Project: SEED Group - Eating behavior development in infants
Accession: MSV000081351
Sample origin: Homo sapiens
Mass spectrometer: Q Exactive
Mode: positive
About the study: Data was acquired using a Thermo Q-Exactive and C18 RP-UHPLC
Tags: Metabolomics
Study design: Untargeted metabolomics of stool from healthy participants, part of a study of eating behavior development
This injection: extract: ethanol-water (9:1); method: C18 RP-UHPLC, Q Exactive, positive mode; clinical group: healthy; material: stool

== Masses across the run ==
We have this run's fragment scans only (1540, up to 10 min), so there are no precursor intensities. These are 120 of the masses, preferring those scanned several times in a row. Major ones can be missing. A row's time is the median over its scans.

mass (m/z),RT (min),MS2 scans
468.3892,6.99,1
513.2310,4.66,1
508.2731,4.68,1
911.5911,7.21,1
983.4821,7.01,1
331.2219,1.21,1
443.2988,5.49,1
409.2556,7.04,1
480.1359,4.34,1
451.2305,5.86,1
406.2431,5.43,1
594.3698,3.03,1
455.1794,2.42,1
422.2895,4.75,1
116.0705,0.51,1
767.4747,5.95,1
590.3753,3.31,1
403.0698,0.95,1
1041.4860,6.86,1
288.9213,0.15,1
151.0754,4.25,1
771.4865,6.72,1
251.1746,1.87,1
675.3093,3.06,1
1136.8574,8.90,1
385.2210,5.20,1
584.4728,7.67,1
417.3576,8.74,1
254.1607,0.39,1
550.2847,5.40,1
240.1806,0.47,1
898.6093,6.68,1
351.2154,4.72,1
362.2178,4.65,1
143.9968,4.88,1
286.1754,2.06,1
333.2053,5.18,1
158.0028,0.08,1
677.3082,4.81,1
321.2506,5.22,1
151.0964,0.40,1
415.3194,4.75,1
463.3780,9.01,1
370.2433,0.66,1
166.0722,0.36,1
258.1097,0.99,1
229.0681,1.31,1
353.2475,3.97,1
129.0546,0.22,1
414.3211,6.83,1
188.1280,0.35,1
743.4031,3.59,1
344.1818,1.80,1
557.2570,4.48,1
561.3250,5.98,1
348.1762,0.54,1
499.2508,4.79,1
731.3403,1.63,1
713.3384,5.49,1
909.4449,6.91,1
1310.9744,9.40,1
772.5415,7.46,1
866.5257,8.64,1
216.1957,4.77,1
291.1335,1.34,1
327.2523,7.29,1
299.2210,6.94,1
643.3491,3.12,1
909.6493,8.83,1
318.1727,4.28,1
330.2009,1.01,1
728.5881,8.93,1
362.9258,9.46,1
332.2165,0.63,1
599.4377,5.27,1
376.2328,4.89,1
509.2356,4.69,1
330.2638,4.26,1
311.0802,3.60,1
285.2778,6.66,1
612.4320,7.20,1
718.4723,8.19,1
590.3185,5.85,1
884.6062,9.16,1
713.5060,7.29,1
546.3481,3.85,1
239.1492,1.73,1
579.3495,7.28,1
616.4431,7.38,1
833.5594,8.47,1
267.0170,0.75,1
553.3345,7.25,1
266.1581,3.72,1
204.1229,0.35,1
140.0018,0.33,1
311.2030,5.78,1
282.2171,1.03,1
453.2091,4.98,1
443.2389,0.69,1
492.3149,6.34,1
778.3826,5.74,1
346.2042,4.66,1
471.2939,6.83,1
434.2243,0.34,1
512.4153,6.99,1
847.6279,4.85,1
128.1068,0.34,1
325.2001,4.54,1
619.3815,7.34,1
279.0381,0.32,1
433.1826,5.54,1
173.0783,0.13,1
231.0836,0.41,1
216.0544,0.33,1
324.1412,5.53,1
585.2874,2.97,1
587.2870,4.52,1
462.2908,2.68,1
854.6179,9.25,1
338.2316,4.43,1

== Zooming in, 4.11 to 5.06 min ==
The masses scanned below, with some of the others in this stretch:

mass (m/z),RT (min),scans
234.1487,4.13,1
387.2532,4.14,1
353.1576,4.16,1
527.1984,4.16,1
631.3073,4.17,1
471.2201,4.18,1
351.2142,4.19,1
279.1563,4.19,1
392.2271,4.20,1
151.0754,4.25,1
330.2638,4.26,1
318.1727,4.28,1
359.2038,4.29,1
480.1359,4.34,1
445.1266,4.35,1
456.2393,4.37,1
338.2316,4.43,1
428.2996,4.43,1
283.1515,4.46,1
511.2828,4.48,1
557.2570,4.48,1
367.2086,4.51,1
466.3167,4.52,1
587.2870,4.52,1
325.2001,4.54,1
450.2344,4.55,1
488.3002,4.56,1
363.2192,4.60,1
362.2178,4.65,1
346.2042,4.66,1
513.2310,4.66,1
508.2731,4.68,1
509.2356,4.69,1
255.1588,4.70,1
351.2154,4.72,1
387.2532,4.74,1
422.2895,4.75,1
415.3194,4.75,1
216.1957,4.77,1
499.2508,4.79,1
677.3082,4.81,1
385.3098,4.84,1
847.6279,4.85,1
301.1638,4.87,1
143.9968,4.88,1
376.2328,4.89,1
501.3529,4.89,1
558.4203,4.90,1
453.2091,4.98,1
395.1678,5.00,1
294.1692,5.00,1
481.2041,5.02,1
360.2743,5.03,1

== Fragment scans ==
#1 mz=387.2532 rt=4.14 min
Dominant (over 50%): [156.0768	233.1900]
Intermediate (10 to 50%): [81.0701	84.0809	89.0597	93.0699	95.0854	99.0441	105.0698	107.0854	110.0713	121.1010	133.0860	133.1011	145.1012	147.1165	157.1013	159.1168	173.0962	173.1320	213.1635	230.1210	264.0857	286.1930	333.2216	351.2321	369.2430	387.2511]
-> Mass differences fit H2O to 369.2430, 2 H2O to 351.2321, 3 H2O to 333.2216. Small ions: 173.1320 C13H17+, 159.1168 C12H15+, 157.1013 C12H13+, 147.1165 C11H15+, 145.1012 C11H13+, 107.0854 C8H11+, 105.0698 C8H9+, 95.0854 C7H11+, 93.0699 C7H9+, 89.0597 C4H9O2+, 84.0809 C5H10N+, 81.0701 C6H9+. Commonly read as 89.0597 (polyethylene glycol unit), 84.0809 (lysine or pipecolate immonium), though other structures fit. No confident formula. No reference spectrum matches.

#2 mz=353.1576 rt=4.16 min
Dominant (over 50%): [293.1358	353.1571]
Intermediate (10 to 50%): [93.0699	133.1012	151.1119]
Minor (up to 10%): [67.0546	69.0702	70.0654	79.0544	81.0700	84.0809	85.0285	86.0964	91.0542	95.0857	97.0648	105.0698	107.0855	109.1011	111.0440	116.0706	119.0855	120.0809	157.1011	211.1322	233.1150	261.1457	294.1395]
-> Mass differences fit C2H4O2 to 293.1358. Small ions: 151.1119 C10H15O+, 120.0809 C8H10N+, 109.1011 C8H13+, 107.0855 C8H11+, 105.0698 C8H9+, 95.0857 C7H11+, 93.0699 C7H9+, 91.0542 C7H7+, 86.0964 C5H12N+, 85.0285 C4H5O2+, 84.0809 C5H10N+, 81.0700 C6H9+, 70.0654 C4H8N+, 69.0702 C5H9+, 67.0546 C5H7+. No confident formula. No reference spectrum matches.

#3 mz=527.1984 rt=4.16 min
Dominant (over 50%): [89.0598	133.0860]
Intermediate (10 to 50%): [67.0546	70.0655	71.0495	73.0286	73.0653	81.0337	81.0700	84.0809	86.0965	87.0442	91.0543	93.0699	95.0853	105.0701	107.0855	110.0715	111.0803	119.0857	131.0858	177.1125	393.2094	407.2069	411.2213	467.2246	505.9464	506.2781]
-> Small ions: 131.0858 C10H11+, 119.0857 C9H11+, 107.0855 C8H11+, 105.0701 C8H9+, 95.0853 C7H11+, 93.0699 C7H9+, 91.0543 C7H7+, 89.0598 C4H9O2+, 87.0442 C4H7O2+, 86.0965 C5H12N+, 84.0809 C5H10N+, 81.0700 C6H9+, 81.0337 C5H5O+, 73.0653 C4H9O+, 73.0286 C3H5O2+, 71.0495 C4H7O+, 70.0655 C4H8N+, 67.0546 C5H7+. Commonly read as 89.0598 (polyethylene glycol unit), 70.0655 (proline immonium), though other structures fit. No confident formula. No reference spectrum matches.

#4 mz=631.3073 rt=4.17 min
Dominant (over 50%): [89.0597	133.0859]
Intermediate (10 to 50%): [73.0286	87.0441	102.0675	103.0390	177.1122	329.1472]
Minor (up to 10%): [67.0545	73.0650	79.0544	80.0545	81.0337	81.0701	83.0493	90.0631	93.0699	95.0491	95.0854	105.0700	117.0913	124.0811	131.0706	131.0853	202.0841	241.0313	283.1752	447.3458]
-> Small ions: 131.0853 C10H11+, 131.0706 C6H11O3+, 117.0913 C6H13O2+, 105.0700 C8H9+, 103.0390 C4H7O3+, 95.0854 C7H11+, 93.0699 C7H9+, 89.0597 C4H9O2+, 87.0441 C4H7O2+, 83.0493 C5H7O+, 81.0701 C6H9+, 81.0337 C5H5O+, 79.0544 C6H7+, 73.0650 C4H9O+, 73.0286 C3H5O2+, 67.0545 C5H7+. Commonly read as 89.0597 (polyethylene glycol unit), though other structures fit. No confident formula. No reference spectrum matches.

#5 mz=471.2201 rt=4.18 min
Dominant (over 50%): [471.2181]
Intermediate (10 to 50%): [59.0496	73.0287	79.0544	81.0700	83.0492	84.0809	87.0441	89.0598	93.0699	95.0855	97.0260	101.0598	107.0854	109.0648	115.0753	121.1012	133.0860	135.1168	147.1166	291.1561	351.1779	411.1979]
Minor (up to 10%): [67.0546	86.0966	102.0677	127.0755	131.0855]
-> Mass differences fit C2H4O2 to 411.1979, C6H12O6 to 291.1561, C12H20O10 to 147.1166. Small ions: 147.1166 C11H15+, 135.1168 C10H15+, 131.0855 C10H11+, 127.0755 C7H11O2+, 107.0854 C8H11+, 95.0855 C7H11+, 93.0699 C7H9+, 89.0598 C4H9O2+, 87.0441 C4H7O2+, 86.0966 C5H12N+, 84.0809 C5H10N+, 81.0700 C6H9+, 79.0544 C6H7+, 73.0287 C3H5O2+, 67.0546 C5H7+, 59.0496 C3H7O+. Commonly read as 89.0598 (polyethylene glycol unit), 86.0966 (leucine or isoleucine immonium), 84.0809 (lysine or pipecolate immonium), though other structures fit. No confident formula. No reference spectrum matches.

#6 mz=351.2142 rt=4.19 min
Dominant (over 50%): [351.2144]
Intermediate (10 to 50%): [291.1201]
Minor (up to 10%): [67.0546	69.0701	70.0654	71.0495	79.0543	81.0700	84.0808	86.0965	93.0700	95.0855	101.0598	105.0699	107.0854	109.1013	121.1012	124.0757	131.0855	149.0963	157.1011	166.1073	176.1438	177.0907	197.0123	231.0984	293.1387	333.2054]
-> Mass differences fit H2O to 333.2054. Small ions: 157.1011 C12H13+, 149.0963 C10H13O+, 131.0855 C10H11+, 109.1013 C8H13+, 107.0854 C8H11+, 105.0699 C8H9+, 95.0855 C7H11+, 93.0700 C7H9+, 86.0965 C5H12N+, 84.0808 C5H10N+, 81.0700 C6H9+, 79.0543 C6H7+, 71.0495 C4H7O+, 70.0654 C4H8N+, 69.0701 C5H9+, 67.0546 C5H7+. Commonly read as 86.0965 (leucine or isoleucine immonium), 84.0808 (lysine or pipecolate immonium), 70.0654 (proline immonium), though other structures fit. No confident formula. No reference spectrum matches.

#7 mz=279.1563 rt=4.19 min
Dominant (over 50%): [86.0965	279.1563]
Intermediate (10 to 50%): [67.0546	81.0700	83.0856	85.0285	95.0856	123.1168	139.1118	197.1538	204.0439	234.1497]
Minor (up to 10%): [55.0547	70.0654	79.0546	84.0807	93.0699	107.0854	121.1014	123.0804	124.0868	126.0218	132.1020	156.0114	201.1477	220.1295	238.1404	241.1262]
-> Small ions: 132.1020 C6H14NO2+, 124.0868 C6H10N3+, 123.1168 C9H15+, 107.0854 C8H11+, 95.0856 C7H11+, 93.0699 C7H9+, 86.0965 C5H12N+, 85.0285 C4H5O2+, 84.0807 C5H10N+, 83.0856 C6H11+, 81.0700 C6H9+, 79.0546 C6H7+, 70.0654 C4H8N+, 67.0546 C5H7+, 55.0547 C4H7+. Commonly read as 86.0965 (leucine or isoleucine immonium), though other structures fit. No confident formula. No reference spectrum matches.

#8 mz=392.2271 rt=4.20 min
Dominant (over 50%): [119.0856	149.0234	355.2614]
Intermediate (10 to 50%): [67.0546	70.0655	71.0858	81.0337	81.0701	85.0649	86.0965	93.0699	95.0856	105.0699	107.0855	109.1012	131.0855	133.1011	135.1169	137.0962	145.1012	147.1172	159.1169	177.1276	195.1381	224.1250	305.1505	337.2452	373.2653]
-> Likely formula C18H30O8 ([M+NH4]+, ion C18H34NO8+). This ion alone may not settle the call. Estimated probability 0.73.
Peak assignments: m/z 67.0546 C5H7+; m/z 71.0858 C5H11+; m/z 81.0337 C5H5O+; m/z 81.0701 C6H9+; m/z 85.0649 C5H9O+; m/z 93.0699 C7H9+; m/z 95.0856 C7H11+; m/z 105.0699 C8H9+; m/z 107.0855 C8H11+; m/z 109.1012 C8H13+; m/z 119.0856 C9H11+; m/z 131.0855 C10H11+; m/z 135.1169 C10H15+; m/z 137.0962 C9H13O+; m/z 145.1012 C11H13+; m/z 147.1172 C11H15+; m/z 149.0234 C8H5O3+; m/z 159.1169 C12H15+; m/z 177.1276 C12H17O+; m/z 195.1381 C12H19O2+ loss of C6H15NO6

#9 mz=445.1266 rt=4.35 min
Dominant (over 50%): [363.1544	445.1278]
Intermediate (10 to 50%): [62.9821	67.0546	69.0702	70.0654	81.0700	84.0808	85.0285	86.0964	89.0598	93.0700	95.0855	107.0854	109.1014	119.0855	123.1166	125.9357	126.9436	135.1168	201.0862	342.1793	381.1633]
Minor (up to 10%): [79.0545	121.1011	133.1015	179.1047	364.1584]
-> Small ions: 135.1168 C10H15+, 123.1166 C9H15+, 119.0855 C9H11+, 109.1014 C8H13+, 107.0854 C8H11+, 95.0855 C7H11+, 93.0700 C7H9+, 89.0598 C4H9O2+, 86.0964 C5H12N+, 85.0285 C4H5O2+, 84.0808 C5H10N+, 81.0700 C6H9+, 79.0545 C6H7+, 70.0654 C4H8N+, 69.0702 C5H9+, 67.0546 C5H7+. Commonly read as 84.0808 (lysine or pipecolate immonium), 70.0654 (proline immonium), though other structures fit. No confident formula. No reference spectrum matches.

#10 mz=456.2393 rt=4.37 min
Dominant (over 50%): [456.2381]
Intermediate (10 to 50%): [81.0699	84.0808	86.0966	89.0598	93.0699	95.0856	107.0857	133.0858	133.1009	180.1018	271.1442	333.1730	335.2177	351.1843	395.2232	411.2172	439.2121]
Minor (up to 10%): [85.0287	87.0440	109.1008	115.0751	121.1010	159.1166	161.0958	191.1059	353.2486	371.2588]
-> Mass differences fit NH3 to 439.2121, CH3NO to 411.2172. Small ions: 159.1166 C12H15+, 109.1008 C8H13+, 107.0857 C8H11+, 95.0856 C7H11+, 93.0699 C7H9+, 89.0598 C4H9O2+, 87.0440 C4H7O2+, 86.0966 C5H12N+, 85.0287 C4H5O2+, 84.0808 C5H10N+, 81.0699 C6H9+. Commonly read as 89.0598 (polyethylene glycol unit), 86.0966 (leucine or isoleucine immonium), 84.0808 (lysine or pipecolate immonium), though other structures fit. No confident formula. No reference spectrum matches.

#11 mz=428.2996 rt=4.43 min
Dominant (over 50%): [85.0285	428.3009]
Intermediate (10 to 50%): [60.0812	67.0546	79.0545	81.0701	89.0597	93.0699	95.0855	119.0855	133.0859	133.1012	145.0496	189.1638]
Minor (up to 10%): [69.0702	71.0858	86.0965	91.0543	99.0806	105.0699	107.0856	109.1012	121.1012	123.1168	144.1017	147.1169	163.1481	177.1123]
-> Lipid: CAR 16:2;O2 (C23H41NO6, [M+H]+).
Peak assignments: m/z 60.0812 C3H10N+; m/z 67.0546 C5H7+; m/z 69.0702 C5H9+; m/z 71.0858 C5H11+; m/z 79.0545 C6H7+; m/z 81.0701 C6H9+; m/z 85.0285 C4H5O2+; m/z 86.0965 C5H12N+; m/z 91.0543 C7H7+; m/z 93.0699 C7H9+; m/z 95.0855 C7H11+; m/z 99.0806 C6H11O+; m/z 105.0699 C8H9+; m/z 107.0856 C8H11+; m/z 109.1012 C8H13+; m/z 119.0855 C9H11+; m/z 123.1168 C9H15+; m/z 144.1017 C7H14NO2+; m/z 145.0496 C6H9O4+; m/z 147.1169 C11H15+; m/z 163.1481 C12H19+; m/z 189.1638 C14H21+; m/z 428.3009 C23H42NO6+ (precursor)

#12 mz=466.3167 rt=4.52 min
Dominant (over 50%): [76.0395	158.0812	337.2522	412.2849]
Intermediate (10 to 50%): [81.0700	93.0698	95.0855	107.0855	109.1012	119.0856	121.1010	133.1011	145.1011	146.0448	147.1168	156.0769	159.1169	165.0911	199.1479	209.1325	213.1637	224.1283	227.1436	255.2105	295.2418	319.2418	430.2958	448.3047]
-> Level 3: C26H43NO6 | [M+H]+ | glycocholic acid or isomer | CC(CCC(=O)NCC(=O)O)C1CCC2C3C(O)CC4CC(O)CCC4(C)C3CC(O)C12C.
Peak assignments: m/z 76.0395 C2H6NO2+; m/z 81.0700 C6H9+; m/z 93.0698 C7H9+; m/z 95.0855 C7H11+; m/z 107.0855 C8H11+; m/z 109.1012 C8H13+; m/z 119.0856 C9H11+; m/z 145.1011 C11H13+; m/z 147.1168 C11H15+; m/z 158.0812 C7H12NO3+; m/z 159.1169 C12H15+; m/z 199.1479 C15H19+; m/z 209.1325 C16H17+; m/z 213.1637 C16H21+; m/z 227.1436 C16H19O+; m/z 319.2418 C24H31+; m/z 337.2522 C24H33O+; m/z 412.2849 C26H38NO3+ loss of 3 H2O; m/z 430.2958 C26H40NO4+ loss of 2 H2O

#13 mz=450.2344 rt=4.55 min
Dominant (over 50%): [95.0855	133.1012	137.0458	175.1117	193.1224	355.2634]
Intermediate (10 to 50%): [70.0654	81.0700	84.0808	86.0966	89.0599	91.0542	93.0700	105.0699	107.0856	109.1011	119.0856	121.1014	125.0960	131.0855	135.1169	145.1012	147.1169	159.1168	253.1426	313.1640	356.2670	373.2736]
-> Composition C20H36NO10+; not identified further. A better scan would help confirm this. Estimated probability 0.95.
Peak assignments: m/z 81.0700 C6H9+; m/z 89.0599 C4H9O2+; m/z 91.0542 C7H7+; m/z 93.0700 C7H9+; m/z 95.0855 C7H11+; m/z 105.0699 C8H9+; m/z 107.0856 C8H11+; m/z 109.1011 C8H13+; m/z 119.0856 C9H11+; m/z 125.0960 C8H13O+; m/z 131.0855 C10H11+; m/z 135.1169 C10H15+; m/z 145.1012 C11H13+; m/z 147.1169 C11H15+; m/z 159.1168 C12H15+; m/z 175.1117 C12H15O+; m/z 193.1224 C12H17O2+; m/z 253.1426 C14H21O4+ loss of C6H15NO6; m/z 313.1640 C16H25O6+ loss of C4H11NO4

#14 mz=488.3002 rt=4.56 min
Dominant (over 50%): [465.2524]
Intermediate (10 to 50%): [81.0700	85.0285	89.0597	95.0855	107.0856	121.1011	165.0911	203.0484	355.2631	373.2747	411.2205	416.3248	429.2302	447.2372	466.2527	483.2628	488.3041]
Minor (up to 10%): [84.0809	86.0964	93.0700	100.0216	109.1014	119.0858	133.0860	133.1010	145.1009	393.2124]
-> Comes out with scan 12, and together they fit one molecule, C26H43NO6, as [M+H]+ there and [M+Na]+ here. The ion is then C26H43NNaO6+.

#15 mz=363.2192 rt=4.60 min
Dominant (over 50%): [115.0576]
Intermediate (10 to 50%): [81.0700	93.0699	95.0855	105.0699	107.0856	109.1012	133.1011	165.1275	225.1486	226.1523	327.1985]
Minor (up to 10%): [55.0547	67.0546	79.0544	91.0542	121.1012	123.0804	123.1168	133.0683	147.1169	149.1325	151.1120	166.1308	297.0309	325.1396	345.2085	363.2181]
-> Tentative composition C21H31O5+. Estimated probability 0.74.
Peak assignments: m/z 55.0547 C4H7+; m/z 67.0546 C5H7+; m/z 79.0544 C6H7+; m/z 81.0700 C6H9+; m/z 91.0542 C7H7+; m/z 93.0699 C7H9+; m/z 95.0855 C7H11+; m/z 105.0699 C8H9+; m/z 107.0856 C8H11+; m/z 109.1012 C8H13+; m/z 123.0804 C8H11O+; m/z 123.1168 C9H15+; m/z 147.1169 C11H15+; m/z 149.1325 C11H17+; m/z 151.1120 C10H15O+; m/z 165.1275 C11H17O+ loss of C10H14O4; m/z 225.1486 C13H21O3+ loss of C8H10O2; m/z 363.2181 C21H31O5+ (precursor)

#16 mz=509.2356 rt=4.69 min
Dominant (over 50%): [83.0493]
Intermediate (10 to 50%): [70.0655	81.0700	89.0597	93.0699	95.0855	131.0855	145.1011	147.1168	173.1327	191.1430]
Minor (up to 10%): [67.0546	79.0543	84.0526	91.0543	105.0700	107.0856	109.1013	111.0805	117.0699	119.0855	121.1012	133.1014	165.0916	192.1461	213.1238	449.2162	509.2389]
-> Small ions: 173.1327 C13H17+, 147.1168 C11H15+, 145.1011 C11H13+, 131.0855 C10H11+, 119.0855 C9H11+, 117.0699 C9H9+, 109.1013 C8H13+, 107.0856 C8H11+, 105.0700 C8H9+, 95.0855 C7H11+, 93.0699 C7H9+, 91.0543 C7H7+, 89.0597 C4H9O2+, 83.0493 C5H7O+, 81.0700 C6H9+, 79.0543 C6H7+, 70.0655 C4H8N+, 67.0546 C5H7+. No confident formula. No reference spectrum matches.

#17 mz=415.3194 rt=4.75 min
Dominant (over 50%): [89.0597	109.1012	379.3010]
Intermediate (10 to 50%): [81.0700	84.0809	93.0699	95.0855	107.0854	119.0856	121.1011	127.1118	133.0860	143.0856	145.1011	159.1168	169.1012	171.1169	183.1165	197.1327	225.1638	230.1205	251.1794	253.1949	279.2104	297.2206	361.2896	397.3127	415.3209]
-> Mass differences fit 3 H2O to 361.2896. Small ions: 171.1169 C13H15+, 169.1012 C13H13+, 159.1168 C12H15+, 145.1011 C11H13+, 143.0856 C11H11+, 119.0856 C9H11+, 109.1012 C8H13+, 107.0854 C8H11+, 95.0855 C7H11+, 93.0699 C7H9+, 89.0597 C4H9O2+, 84.0809 C5H10N+, 81.0700 C6H9+. Commonly read as 89.0597 (polyethylene glycol unit), 84.0809 (lysine or pipecolate immonium), though other structures fit. No confident formula. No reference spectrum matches.

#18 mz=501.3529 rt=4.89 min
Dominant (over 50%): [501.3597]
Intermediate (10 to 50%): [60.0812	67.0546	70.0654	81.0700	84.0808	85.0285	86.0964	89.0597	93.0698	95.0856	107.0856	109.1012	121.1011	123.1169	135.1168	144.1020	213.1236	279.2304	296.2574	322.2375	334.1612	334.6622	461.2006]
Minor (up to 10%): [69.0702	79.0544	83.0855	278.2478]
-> Small ions: 144.1020 C7H14NO2+, 135.1168 C10H15+, 123.1169 C9H15+, 109.1012 C8H13+, 107.0856 C8H11+, 95.0856 C7H11+, 93.0698 C7H9+, 89.0597 C4H9O2+, 86.0964 C5H12N+, 85.0285 C4H5O2+, 84.0808 C5H10N+, 83.0855 C6H11+, 81.0700 C6H9+, 79.0544 C6H7+, 70.0654 C4H8N+, 69.0702 C5H9+, 67.0546 C5H7+, 60.0812 C3H10N+. Commonly read as 89.0597 (polyethylene glycol unit), 86.0964 (leucine or isoleucine immonium), 85.0285 (the acylcarnitine marker), though other structures fit. Candidate ion formulas, none certain: C26H49N2O7+ 0.18. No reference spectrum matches.

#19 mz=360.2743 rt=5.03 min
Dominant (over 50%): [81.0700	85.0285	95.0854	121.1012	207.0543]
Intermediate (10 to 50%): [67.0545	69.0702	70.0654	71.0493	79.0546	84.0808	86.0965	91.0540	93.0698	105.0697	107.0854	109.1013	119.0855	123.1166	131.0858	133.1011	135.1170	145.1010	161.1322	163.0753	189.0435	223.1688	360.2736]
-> Tentatively the lipid CAR 12:0;O (C19H37NO5, [M+H]+). A better scan would help confirm this. Estimated probability 0.60.
Peak assignments: m/z 67.0545 C5H7+; m/z 69.0702 C5H9+; m/z 70.0654 C4H8N+; m/z 71.0493 C4H7O+; m/z 79.0546 C6H7+; m/z 81.0700 C6H9+; m/z 84.0808 C5H10N+; m/z 85.0285 C4H5O2+; m/z 86.0965 C5H12N+; m/z 91.0540 C7H7+; m/z 93.0698 C7H9+; m/z 95.0854 C7H11+; m/z 105.0697 C8H9+; m/z 107.0854 C8H11+; m/z 109.1013 C8H13+; m/z 119.0855 C9H11+; m/z 123.1166 C9H15+; m/z 131.0858 C10H11+; m/z 135.1170 C10H15+; m/z 145.1010 C11H13+; m/z 161.1322 C12H17+; m/z 163.0753 C10H11O2+; m/z 360.2736 C19H38NO5+ (precursor)

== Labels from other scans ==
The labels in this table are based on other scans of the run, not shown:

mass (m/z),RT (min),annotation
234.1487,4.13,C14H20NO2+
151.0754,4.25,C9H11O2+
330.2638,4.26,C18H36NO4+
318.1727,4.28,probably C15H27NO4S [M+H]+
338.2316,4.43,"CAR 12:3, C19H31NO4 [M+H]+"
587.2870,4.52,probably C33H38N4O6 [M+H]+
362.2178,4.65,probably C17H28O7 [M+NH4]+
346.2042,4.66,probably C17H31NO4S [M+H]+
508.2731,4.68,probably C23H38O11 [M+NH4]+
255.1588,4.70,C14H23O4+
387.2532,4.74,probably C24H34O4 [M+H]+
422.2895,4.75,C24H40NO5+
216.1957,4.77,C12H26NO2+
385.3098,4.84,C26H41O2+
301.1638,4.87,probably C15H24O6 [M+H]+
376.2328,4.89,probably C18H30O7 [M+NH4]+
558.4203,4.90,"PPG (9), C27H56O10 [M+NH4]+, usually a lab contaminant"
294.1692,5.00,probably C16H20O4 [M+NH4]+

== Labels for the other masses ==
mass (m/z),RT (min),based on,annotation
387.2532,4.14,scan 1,no label
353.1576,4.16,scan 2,no label
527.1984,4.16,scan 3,no label
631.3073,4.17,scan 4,no label
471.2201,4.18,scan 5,no label
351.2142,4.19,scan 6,no label
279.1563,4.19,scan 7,no label
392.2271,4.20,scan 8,probably C18H30O8 [M+NH4]+
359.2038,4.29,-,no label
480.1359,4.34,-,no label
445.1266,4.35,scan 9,no label
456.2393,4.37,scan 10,no label
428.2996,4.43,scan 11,"CAR 16:2;O2, C23H41NO6 [M+H]+"
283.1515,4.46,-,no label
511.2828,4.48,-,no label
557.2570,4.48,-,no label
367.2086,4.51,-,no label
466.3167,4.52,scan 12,"tentatively glycocholic acid or an isomer, C26H43NO6 [M+H]+"
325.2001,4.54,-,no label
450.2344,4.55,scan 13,probably C20H36NO10+
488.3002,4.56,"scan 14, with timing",probably [M+Na]+ of the molecule that gives 466.3167 (tentatively glycocholic acid or an isomer)
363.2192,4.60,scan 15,tentatively C21H31O5+
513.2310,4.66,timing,probably [M+Na]+ of the molecule that gives 508.2731 (C23H38O11)
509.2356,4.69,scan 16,no label
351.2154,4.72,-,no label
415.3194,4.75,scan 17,no label
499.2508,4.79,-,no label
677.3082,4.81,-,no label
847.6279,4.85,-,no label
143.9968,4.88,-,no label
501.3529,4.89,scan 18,no label
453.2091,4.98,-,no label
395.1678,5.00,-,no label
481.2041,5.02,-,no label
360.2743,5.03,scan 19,"tentatively CAR 12:0;O, C19H37NO5 [M+H]+"

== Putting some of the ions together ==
- At 4.52 min, 2 masses probably come from one molecule, tentatively glycocholic acid or an isomer (C26H43NO6): 466.3167 [M+H]+ and 488.3002 [M+Na]+.
- At 4.68 min, 2 masses probably come from one molecule, C23H38O11: 508.2731 [M+NH4]+ and 513.2310 [M+Na]+.